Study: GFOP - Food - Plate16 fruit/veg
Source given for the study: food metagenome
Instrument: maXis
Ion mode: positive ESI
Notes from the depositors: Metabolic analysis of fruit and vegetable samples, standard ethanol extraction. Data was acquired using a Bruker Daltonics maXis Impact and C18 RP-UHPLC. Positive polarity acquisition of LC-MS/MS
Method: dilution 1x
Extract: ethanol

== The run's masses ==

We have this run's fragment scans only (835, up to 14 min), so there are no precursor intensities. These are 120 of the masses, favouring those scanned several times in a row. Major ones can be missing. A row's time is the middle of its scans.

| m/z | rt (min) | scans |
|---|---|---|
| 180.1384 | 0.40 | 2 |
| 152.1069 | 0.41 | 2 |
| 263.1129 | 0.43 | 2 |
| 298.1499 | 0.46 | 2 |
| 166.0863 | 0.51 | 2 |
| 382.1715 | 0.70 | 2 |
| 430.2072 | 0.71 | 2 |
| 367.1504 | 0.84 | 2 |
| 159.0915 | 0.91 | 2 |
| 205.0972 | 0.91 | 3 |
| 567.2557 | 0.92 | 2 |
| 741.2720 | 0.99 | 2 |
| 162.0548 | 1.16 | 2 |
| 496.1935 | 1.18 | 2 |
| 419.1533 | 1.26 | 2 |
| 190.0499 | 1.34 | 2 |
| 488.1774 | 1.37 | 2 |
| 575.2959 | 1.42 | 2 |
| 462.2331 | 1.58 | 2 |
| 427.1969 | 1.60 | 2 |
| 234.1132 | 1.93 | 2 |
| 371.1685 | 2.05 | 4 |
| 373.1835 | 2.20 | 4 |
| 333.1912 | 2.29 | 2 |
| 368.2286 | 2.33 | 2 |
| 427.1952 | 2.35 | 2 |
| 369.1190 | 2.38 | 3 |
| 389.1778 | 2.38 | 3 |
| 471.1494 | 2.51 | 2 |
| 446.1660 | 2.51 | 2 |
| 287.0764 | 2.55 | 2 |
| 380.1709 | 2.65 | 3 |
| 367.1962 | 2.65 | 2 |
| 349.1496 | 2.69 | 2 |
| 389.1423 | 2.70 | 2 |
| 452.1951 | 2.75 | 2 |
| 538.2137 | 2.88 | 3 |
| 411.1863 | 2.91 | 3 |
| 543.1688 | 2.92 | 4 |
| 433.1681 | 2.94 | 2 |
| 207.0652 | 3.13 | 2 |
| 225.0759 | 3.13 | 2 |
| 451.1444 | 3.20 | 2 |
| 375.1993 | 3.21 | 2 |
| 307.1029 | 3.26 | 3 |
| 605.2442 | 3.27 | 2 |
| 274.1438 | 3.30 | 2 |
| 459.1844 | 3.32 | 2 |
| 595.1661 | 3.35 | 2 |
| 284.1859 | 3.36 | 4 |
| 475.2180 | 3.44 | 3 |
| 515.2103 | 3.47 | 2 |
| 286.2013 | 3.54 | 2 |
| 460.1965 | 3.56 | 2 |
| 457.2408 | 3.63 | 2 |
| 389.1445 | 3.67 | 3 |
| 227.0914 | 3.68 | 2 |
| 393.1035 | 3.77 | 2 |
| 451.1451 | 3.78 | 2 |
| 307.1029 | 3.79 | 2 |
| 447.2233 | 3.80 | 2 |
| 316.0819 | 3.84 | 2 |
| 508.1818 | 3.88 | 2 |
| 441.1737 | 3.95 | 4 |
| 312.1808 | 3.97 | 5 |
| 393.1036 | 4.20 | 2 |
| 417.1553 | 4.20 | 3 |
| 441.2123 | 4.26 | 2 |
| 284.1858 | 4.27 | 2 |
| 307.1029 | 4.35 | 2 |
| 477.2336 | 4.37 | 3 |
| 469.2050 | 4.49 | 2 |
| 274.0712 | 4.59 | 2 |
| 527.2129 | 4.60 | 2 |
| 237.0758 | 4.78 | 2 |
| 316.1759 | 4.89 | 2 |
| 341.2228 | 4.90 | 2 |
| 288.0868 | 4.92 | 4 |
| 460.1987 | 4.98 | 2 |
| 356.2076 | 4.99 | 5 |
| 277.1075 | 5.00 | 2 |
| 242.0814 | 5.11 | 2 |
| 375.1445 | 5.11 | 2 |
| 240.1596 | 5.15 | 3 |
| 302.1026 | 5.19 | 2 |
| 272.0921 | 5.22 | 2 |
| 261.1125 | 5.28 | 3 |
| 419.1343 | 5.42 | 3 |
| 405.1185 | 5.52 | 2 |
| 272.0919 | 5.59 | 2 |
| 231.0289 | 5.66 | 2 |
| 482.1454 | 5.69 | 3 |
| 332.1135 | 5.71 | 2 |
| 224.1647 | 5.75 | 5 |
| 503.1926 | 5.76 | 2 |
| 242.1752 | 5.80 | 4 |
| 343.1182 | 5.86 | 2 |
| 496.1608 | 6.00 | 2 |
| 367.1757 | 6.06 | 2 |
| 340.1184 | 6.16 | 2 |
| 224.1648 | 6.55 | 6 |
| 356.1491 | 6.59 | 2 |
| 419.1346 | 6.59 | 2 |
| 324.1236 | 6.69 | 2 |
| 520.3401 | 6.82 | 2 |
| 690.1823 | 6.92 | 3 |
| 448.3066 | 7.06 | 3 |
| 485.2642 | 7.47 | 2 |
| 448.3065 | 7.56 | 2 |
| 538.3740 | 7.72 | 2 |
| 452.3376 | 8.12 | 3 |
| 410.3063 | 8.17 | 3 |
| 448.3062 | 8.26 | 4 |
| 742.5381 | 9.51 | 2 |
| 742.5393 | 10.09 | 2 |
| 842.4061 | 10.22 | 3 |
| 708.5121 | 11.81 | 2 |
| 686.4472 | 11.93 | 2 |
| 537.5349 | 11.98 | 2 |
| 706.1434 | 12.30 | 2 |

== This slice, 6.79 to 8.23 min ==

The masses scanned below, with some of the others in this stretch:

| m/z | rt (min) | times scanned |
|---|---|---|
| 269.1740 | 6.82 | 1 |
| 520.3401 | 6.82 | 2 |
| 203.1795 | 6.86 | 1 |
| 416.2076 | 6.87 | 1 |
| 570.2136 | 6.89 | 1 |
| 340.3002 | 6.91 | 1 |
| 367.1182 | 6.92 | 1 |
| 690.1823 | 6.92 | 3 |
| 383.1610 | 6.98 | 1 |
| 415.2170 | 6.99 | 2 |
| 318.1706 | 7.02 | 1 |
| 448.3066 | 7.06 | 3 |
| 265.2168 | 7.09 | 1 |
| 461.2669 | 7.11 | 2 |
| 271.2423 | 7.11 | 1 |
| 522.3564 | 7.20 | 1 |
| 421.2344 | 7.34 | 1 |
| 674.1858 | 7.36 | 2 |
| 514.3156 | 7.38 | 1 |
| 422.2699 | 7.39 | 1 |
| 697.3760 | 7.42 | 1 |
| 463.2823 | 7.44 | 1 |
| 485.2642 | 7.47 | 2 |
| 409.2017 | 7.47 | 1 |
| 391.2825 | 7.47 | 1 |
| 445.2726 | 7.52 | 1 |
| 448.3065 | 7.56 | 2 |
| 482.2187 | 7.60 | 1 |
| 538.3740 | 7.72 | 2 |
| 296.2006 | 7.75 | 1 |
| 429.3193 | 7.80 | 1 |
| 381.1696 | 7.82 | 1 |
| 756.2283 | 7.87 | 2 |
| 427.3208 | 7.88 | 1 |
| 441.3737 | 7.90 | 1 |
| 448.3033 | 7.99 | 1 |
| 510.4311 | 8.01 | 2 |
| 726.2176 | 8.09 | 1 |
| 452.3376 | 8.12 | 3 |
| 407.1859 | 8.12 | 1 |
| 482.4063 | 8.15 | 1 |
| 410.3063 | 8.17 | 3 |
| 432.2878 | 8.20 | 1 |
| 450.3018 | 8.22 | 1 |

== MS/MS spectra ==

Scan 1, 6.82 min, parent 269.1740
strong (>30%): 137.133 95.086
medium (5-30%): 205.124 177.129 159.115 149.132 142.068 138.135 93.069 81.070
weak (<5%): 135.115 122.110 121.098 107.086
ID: Precursor loses C5H8O4 to 137.133. Low-mass fragments fit 149.132 C11H17+, 137.133 C10H17+, 93.069 C7H9+, 81.070 C6H9+.

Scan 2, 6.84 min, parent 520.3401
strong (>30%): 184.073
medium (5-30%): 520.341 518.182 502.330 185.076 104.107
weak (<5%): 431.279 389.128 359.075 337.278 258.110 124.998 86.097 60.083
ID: Level 3: LPC 18:2 | C26H50NO7P | [M+H]+.
Peak assignments:
520.341 C26H51NO7P+ (precursor)
502.330 C26H49NO6P+ (H2O lost)
184.073 C5H15NO4P+
104.107 C5H14NO+

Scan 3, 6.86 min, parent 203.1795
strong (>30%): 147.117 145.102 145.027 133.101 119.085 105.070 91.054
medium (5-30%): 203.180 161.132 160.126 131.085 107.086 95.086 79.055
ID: Ion formula C15H23+; adduct and structure open. Estimated probability 1.00.
Peak assignments:
203.180 C15H23+ (precursor)
161.132 C12H17+ (C3H6 lost)
147.117 C11H15+ (C4H8 lost)
145.102 C11H13+ (C4H10 lost)
133.101 C10H13+ (C5H10 lost)
131.085 C10H11+ (C5H12 lost)
119.085 C9H11+ (C6H12 lost)
107.086 C8H11+ (C7H12 lost)
105.070 C8H9+ (C7H14 lost)
95.086 C7H11+
91.054 C7H7+
79.055 C6H7+

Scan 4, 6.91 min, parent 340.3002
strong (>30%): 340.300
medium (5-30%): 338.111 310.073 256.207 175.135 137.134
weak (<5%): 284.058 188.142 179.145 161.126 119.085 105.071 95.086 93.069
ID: Best ion formula, uncertain: C24H38N+. This scan alone may not settle the call.

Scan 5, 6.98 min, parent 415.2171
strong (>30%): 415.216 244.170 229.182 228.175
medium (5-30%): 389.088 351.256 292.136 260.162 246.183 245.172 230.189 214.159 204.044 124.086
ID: Best ion formula, uncertain: C22H31N4O2S+. Estimated probability 0.64.
Peak assignments:
415.216 C22H31N4O2S+ (precursor)
292.136 C16H22NO2S+
244.170 C16H22NO+
229.182 C16H23N+•
228.175 C16H22N+
214.159 C15H20N+
124.086 C6H10N3+

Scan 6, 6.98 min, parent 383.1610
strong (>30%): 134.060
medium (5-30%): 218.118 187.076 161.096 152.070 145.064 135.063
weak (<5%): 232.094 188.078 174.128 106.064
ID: Ion C21H23N2O5+, likely [M+H]+ of C21H22N2O5; structure open. Estimated probability 0.92.
Peak assignments:
218.118 C13H16NO2+
187.076 C12H11O2+
161.096 C11H13O+
152.070 C8H10NO2+
145.064 C10H9O+
134.060 C8H8NO+

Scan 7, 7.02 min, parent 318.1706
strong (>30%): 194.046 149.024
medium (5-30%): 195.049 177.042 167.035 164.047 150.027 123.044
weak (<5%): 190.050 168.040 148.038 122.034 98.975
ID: Ion formula C18H24NO4+; adduct and structure open. Estimated probability 1.00.
Peak assignments:
194.046 C9H8NO4+
177.042 C9H7NO3+•
164.047 C9H8O3+•
149.024 C8H5O3+
123.044 C7H7O2+

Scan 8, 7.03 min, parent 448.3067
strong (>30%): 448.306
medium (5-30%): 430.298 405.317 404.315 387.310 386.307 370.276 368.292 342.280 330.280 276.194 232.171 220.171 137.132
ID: Ion C26H42NO5+, likely [M+H]+ of C26H41NO5; structure open.

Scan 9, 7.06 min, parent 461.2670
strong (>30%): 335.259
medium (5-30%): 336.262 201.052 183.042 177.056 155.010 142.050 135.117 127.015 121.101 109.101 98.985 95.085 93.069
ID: Ion C23H42O7P+, likely [M+H]+ of C23H41O7P; structure open. Estimated probability 0.98. Likely class: Glycerophospholipids.
Structure candidates for C23H41O7P [M+H]+, most likely first:
CCC=CCC=CCC=CCCCCCCCC(=O)OCC(O)COP(=O)(O)OCC, p=0.44
CCC=CCC=CCC=CCCCCCCCC(=O)OC(CO)COP(=O)(O)OCC (in silico), p=0.04
something else, p=0.52
Peak assignments:
335.259 C21H35O3+
201.052 C5H14O6P+
183.042 C5H12O5P+
155.010 C3H8O5P+
135.117 C10H15+
127.015 C2H8O4P+
121.101 C9H13+
109.101 C8H13+
95.085 C7H11+

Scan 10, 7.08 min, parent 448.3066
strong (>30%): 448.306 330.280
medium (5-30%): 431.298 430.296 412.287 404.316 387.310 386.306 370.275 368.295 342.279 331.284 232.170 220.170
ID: Ion formula C26H42NO5+; adduct and structure open. Estimated probability 0.99.
Peak assignments:
448.306 C26H42NO5+ (precursor)
430.296 C26H40NO4+ (H2O lost)
404.316 C25H42NO3+ (CO2 lost)
386.306 C25H40NO2+ (CH2O3 lost)
370.275 C24H36NO2+ (C2H6O3 lost)
368.295 C25H38NO+ (CH4O4 lost)
342.279 C23H36NO+
330.280 C22H36NO+
232.170 C15H22NO+
220.170 C14H22NO+

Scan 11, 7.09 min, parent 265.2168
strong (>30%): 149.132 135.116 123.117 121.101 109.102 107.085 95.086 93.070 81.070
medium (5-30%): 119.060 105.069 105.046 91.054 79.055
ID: Ion formula C17H29O2+; adduct and structure open. Estimated probability 1.00.
Peak assignments:
149.132 C11H17+
135.116 C10H15+
123.117 C9H15+
121.101 C9H13+
109.102 C8H13+
107.085 C8H11+
105.069 C8H9+
95.086 C7H11+
93.070 C7H9+
91.054 C7H7+
81.070 C6H9+
79.055 C6H7+

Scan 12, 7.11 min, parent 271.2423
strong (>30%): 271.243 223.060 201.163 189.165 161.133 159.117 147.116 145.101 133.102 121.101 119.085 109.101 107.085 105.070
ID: Ion formula C20H31+; adduct and structure open. Estimated probability 1.00.
Peak assignments:
271.243 C20H31+ (precursor)
201.163 C15H21+ (C5H10 lost)
161.133 C12H17+
159.117 C12H15+
147.116 C11H15+
145.101 C11H13+
133.102 C10H13+
121.101 C9H13+
119.085 C9H11+
109.101 C8H13+
107.085 C8H11+
105.070 C8H9+

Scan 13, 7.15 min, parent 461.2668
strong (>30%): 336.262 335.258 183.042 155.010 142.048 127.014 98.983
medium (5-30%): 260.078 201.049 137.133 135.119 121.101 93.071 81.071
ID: Tentatively CCC=CCC=CCC=CCCCCCCCC(=O)OCC(O)COP(=O)(O)OCC or a related isomer (C23H41O7P, [M+H]+). This scan alone may not settle the call. Estimated probability 0.52.
Structure candidates for C23H41O7P [M+H]+, most likely first:
CCC=CCC=CCC=CCCCCCCCC(=O)OCC(O)COP(=O)(O)OCC, p=0.39
CCC=CCC=CCC=CCCCCCCCC(=O)OC(CO)COP(=O)(O)OCC (in silico), p=0.04
something else, p=0.57
Peak assignments:
335.258 C21H35O3+
183.042 C5H12O5P+
155.010 C3H8O5P+
121.101 C9H13+
98.983 H4O4P+
81.071 C6H9+

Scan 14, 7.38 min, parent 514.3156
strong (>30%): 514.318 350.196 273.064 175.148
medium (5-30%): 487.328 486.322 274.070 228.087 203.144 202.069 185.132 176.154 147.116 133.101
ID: Tentative formulas, best first: C30H44NO6+ 0.89. Under C30H44NO6+: assigned product ions: 486.322 C29H44NO5+, 350.196 C19H28NO5+, 274.070 C14H12NO5+, 228.087 C10H14NO5+, 185.132 C14H17+, 175.148 C13H19+, 147.116 C11H15+, 133.101 C10H13+.

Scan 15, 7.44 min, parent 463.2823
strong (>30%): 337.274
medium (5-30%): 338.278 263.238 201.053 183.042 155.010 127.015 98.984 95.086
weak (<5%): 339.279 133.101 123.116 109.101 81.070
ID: Tentatively CCCCCC=CCC=CCCCCCCCC(=O)OCC(O)COP(=O)(O)OCC or a related isomer (C23H43O7P, [M+H]+). Estimated probability 0.53. Likely class: Glycerophospholipids.
Structure candidates for C23H43O7P [M+H]+, most likely first:
CCCCCC=CCC=CCCCCCCCC(=O)OCC(O)COP(=O)(O)OCC, p=0.41
CCCCCC=CCC=CCCCCCCCC(=O)OC(CO)COP(=O)(O)OCC (in silico), p=0.05
something else, p=0.54
Peak assignments:
337.274 C21H37O3+
201.053 C12H9O3+
183.042 C5H12O5P+
155.010 C3H8O5P+
127.015 C2H8O4P+
123.116 C9H15+
109.101 C8H13+
98.984 H4O4P+
95.086 C7H11+

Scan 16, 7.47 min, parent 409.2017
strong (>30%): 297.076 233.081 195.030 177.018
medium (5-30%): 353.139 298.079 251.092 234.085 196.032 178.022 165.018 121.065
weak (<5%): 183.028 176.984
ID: [M+H]+ of C25H28O5, probably 6,8-Diprenylnaringenin, CC(C)=CCc1c(O)c(CC=C(C)C)c2c(c1O)C(=O)CC(c1ccc(O)cc1)O2. Estimated probability 0.71.
Structure candidates for C25H28O5 [M+H]+, most likely first:
6,8-Diprenylnaringenin, CC(C)=CCc1c(O)c(CC=C(C)C)c2c(c1O)C(=O)CC(c1ccc(O)cc1)O2, p=0.71
CC(C)=CCc1c(O)c(CC=C(C)C)c2c(c1O)C(=O)C(c1ccc(O)cc1)CO2, p=0.06
something else, p=0.23
Peak assignments:
353.139 C21H21O5+ (C4H8 lost)
297.076 C17H13O5+
233.081 C13H13O4+
195.030 C9H7O5+
183.028 C8H7O5+
177.018 C9H5O4+
165.018 C8H5O4+
121.065 C8H9O+

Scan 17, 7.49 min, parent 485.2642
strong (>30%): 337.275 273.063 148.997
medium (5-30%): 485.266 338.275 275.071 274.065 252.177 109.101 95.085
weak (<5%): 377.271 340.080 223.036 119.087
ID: Appears at about the same time as scan 15, and the two masses fit one molecule, C23H43O7P, as [M+H]+ there and [M+Na]+ here. The ion is then C23H43NaO7P+.

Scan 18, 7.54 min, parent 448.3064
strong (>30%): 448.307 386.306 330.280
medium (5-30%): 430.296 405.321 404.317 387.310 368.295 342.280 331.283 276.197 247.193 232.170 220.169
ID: Best ion formula, uncertain: C26H42NO5+. Estimated probability 0.51.
Peak assignments:
448.307 C26H42NO5+ (precursor)
430.296 C26H40NO4+ (H2O lost)
404.317 C25H42NO3+ (CO2 lost)
386.306 C25H40NO2+ (CH2O3 lost)
368.295 C25H38NO+ (CH4O4 lost)
330.280 C22H36NO+
247.193 C16H25NO+•
232.170 C15H22NO+
220.169 C14H22NO+

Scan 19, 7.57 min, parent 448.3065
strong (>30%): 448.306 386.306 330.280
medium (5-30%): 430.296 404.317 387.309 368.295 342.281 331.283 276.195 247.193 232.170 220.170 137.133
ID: Ion C26H42NO5+, likely [M+H]+ of C26H41NO5; structure open. Estimated probability 0.76.
Peak assignments:
448.306 C26H42NO5+ (precursor)
430.296 C26H40NO4+ (H2O lost)
404.317 C25H42NO3+ (CO2 lost)
386.306 C25H40NO2+ (CH2O3 lost)
368.295 C25H38NO+ (CH4O4 lost)
276.195 C17H26NO2+
247.193 C16H25NO+•
232.170 C15H22NO+
220.170 C14H22NO+
137.133 C10H17+

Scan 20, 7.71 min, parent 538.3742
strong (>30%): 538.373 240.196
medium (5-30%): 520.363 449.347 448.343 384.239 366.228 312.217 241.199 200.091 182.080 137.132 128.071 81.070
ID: Best ion formula, uncertain: C30H52NO7+. Estimated probability 0.68.
Peak assignments:
538.373 C30H52NO7+ (precursor)
520.363 C30H50NO6+ (H2O lost)
448.343 C27H46NO4+ (C3H6O3 lost)
384.239 C20H34NO6+
366.228 C20H32NO5+
312.217 C17H30NO4+
240.196 C14H26NO2+
200.091 C9H14NO4+
182.080 C9H12NO3+
137.132 C10H17+
128.071 C6H10NO2+
81.070 C6H9+

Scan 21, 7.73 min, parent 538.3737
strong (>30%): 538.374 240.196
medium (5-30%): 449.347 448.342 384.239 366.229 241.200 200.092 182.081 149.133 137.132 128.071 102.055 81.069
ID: Best ion formula, uncertain: C30H52NO7+. Estimated probability 0.68.
Peak assignments:
538.374 C30H52NO7+ (precursor)
448.342 C27H46NO4+ (C3H6O3 lost)
240.196 C14H26NO2+
200.092 C9H14NO4+
182.081 C9H12NO3+
149.133 C11H17+
137.132 C10H17+
128.071 C6H10NO2+
102.055 C4H8NO2+
81.069 C6H9+

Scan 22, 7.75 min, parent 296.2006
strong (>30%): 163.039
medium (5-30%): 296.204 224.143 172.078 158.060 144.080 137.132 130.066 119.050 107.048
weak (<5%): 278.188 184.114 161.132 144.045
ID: Low-mass fragments fit 144.080 C10H10N+, 137.132 C10H17+, 130.066 C9H8N+.

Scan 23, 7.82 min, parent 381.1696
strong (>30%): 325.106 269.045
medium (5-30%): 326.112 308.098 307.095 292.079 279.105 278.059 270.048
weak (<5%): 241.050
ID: Ion C23H25O5+, likely [M+H]+ of C23H24O5; structure open. Estimated probability 0.86. Likely class: Benzopyrans.
Peak assignments:
325.106 C19H17O5+ (C4H8 lost)
269.045 C15H9O5+
241.050 C14H9O4+

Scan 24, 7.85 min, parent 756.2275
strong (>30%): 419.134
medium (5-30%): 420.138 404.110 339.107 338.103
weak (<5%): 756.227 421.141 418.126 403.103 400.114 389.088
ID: Tentative formulas, best first: C38H39NNaO14+ 0.13; C33H43NO17P+ 0.11.

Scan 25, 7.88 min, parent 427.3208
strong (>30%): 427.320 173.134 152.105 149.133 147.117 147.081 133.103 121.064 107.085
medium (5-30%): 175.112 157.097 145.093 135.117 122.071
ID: Ion formula C28H43O3+; adduct and structure open. Estimated probability 0.95.
Structure candidates for C28H42O3 [M+H]+, most likely first:
CC(C=CC(O)(CO)C(C)C)C1CCC2C3CCC4=CC(=O)C=CC4(C)C3CCC12C, p=0.10
3-oxo-cholest-1,4-dien-26-oic acid, CC(CCCC(C)C1CCC2C3CCC4=CC(=O)C=CC4(C)C3CC(C)C12C)C(=O)O, p=0.09
COC(=O)C(CCC=C(C)C)C1CCC2C3CCC4CC(=O)C=CC4(C)C3CCC12C, p=0.08
COC(=O)C(C)CCCC(C)C1CCC2C3CCC4=CC(=O)C=CC4(C)C3CCC12C, p=0.06
something else, p=0.67
Peak assignments:
427.320 C28H43O3+ (precursor)
175.112 C12H15O+
149.133 C11H17+
147.117 C11H15+
147.081 C10H11O+
135.117 C10H15+
121.064 C8H9O+
107.085 C8H11+

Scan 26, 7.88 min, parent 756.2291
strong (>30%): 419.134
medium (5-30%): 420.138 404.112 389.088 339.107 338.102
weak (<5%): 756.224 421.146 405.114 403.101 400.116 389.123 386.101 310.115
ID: Tentative formulas, best first: C40H38NO14+ 0.50.

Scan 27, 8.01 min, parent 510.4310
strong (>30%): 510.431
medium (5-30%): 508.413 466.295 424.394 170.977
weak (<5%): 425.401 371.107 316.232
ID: Best ion formula, uncertain: C34H56NO2+.

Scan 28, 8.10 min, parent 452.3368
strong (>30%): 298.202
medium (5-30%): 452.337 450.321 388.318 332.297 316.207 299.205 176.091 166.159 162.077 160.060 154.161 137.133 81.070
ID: Best ion formula, uncertain: C26H46NO5+.

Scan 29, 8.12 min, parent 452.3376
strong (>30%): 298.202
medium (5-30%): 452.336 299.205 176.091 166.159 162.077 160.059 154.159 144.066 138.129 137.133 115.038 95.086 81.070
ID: Best ion formula, uncertain: C26H46NO5+. Estimated probability 0.54.
Peak assignments:
452.336 C26H46NO5+ (precursor)
298.202 C16H28NO4+
176.091 C7H14NO4+
166.159 C11H20N+
154.159 C10H20N+
144.066 C6H10NO3+
137.133 C10H17+
115.038 C5H7O3+
95.086 C7H11+
81.070 C6H9+

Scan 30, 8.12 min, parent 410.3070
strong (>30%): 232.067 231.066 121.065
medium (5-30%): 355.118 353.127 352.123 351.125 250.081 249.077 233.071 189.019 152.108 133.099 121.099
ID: Best ion formula, uncertain: C27H40NO2+. This scan alone may not settle the call. Much of the strong signal is not assigned to this ion.

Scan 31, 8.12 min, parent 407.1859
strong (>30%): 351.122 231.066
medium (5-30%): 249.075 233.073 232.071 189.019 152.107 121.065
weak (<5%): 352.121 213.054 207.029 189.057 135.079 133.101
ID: Ion C25H27O5+, likely [M+H]+ of C25H26O5; structure open.

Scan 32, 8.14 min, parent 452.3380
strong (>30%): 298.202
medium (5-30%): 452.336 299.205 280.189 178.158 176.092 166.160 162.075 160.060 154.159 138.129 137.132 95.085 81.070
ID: Best ion formula, uncertain: C26H46NO5+. Estimated probability 0.54.
Peak assignments:
452.336 C26H46NO5+ (precursor)
298.202 C16H28NO4+
178.158 C12H20N+
176.092 C7H14NO4+
166.160 C11H20N+
162.075 C6H12NO4+
160.060 C6H10NO4+
154.159 C10H20N+
137.132 C10H17+
95.085 C7H11+
81.070 C6H9+

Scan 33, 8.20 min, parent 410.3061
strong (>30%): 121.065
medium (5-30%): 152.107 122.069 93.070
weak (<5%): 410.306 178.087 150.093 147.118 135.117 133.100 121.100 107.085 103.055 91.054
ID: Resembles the [M+H]+ spectrum of FA 18:4 amide of tyramine (m/z 396.2897); the precursor differs by +CH2. So [M+H]+ of C27H39NO2. Probably one more CH2 (methylated form or homolog); the site is not known. The link is tentative.
Peak assignments:
410.306 C27H40NO2+ (precursor)
152.107 C9H14NO+
135.117 C10H15+
121.100 C9H13+
121.065 C8H9O+
107.085 C8H11+
103.055 C8H7+
93.070 C7H9+
91.054 C7H7+

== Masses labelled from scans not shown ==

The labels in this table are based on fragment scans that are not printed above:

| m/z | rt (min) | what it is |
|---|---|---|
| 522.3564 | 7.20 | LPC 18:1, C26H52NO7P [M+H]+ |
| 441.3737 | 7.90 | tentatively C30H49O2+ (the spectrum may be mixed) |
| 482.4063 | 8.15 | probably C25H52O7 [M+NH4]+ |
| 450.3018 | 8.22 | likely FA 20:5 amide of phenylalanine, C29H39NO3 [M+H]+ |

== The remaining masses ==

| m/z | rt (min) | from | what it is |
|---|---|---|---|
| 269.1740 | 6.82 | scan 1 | unknown |
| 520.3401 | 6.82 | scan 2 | LPC 18:2, C26H50NO7P [M+H]+ |
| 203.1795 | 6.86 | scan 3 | C15H23+ |
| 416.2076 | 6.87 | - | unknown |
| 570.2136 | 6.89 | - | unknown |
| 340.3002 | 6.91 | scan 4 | tentatively C24H38N+ |
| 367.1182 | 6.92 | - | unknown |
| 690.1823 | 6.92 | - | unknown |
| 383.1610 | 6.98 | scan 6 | probably C21H22N2O5 [M+H]+ |
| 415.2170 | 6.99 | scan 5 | tentatively C22H31N4O2S+ |
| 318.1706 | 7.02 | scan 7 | C18H24NO4+ |
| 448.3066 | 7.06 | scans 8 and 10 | probably C26H41NO5 [M+H]+ |
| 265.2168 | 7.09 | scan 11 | C17H29O2+ |
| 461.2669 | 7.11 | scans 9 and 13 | tentatively CCC=CCC=CCC=CCCCCCCCC(=O)OCC(O)COP(=O)(O)OCC or an isomer, C23H41O7P [M+H]+ |
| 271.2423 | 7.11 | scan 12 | C20H31+ |
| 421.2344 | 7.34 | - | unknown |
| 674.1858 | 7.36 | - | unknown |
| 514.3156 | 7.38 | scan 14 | unknown |
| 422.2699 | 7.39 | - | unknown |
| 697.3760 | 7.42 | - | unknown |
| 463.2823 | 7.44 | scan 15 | tentatively CCCCCC=CCC=CCCCCCCCC(=O)OCC(O)COP(=O)(O)OCC or an isomer, C23H43O7P [M+H]+ |
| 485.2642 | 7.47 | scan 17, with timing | probably [M+Na]+ of the molecule that gives 463.2823 (tentatively CCCCCC=CCC=CCCCCCCCC(=O)OCC(O)COP(=O)(O)OCC or an isomer) |
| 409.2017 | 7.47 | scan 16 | likely 6,8-Diprenylnaringenin, C25H28O5 [M+H]+ |
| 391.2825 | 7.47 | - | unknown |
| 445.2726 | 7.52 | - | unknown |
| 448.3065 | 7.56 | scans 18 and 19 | probably C26H41NO5 [M+H]+ |
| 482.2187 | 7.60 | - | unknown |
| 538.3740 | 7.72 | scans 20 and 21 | tentatively C30H52NO7+ |
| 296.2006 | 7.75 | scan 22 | unknown |
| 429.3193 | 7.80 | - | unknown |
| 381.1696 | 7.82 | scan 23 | probably C23H24O5 [M+H]+ |
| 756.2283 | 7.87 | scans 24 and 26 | unknown |
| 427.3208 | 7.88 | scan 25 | C28H43O3+ |
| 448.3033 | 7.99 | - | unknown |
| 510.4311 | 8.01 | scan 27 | tentatively C34H56NO2+ |
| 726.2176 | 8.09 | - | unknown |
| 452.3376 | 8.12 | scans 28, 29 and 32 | tentatively C26H46NO5+ |
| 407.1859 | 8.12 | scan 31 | probably C25H26O5 [M+H]+ |
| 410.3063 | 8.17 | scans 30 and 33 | probably C27H39NO2 [M+H]+ |
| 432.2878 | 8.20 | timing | probably [M+Na]+ of the molecule that gives 410.3063 (C27H39NO2) |

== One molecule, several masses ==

- At 7.44 min, 2 masses probably come from one molecule, tentatively CCCCCC=CCC=CCCCCCCCC(=O)OCC(O)COP(=O)(O)OCC or an isomer (C23H43O7P): 463.2823 [M+H]+ and 485.2642 [M+Na]+.
- At 8.17 min, 2 masses probably come from one molecule, C27H39NO2: 410.3063 [M+H]+ and 432.2878 [M+Na]+.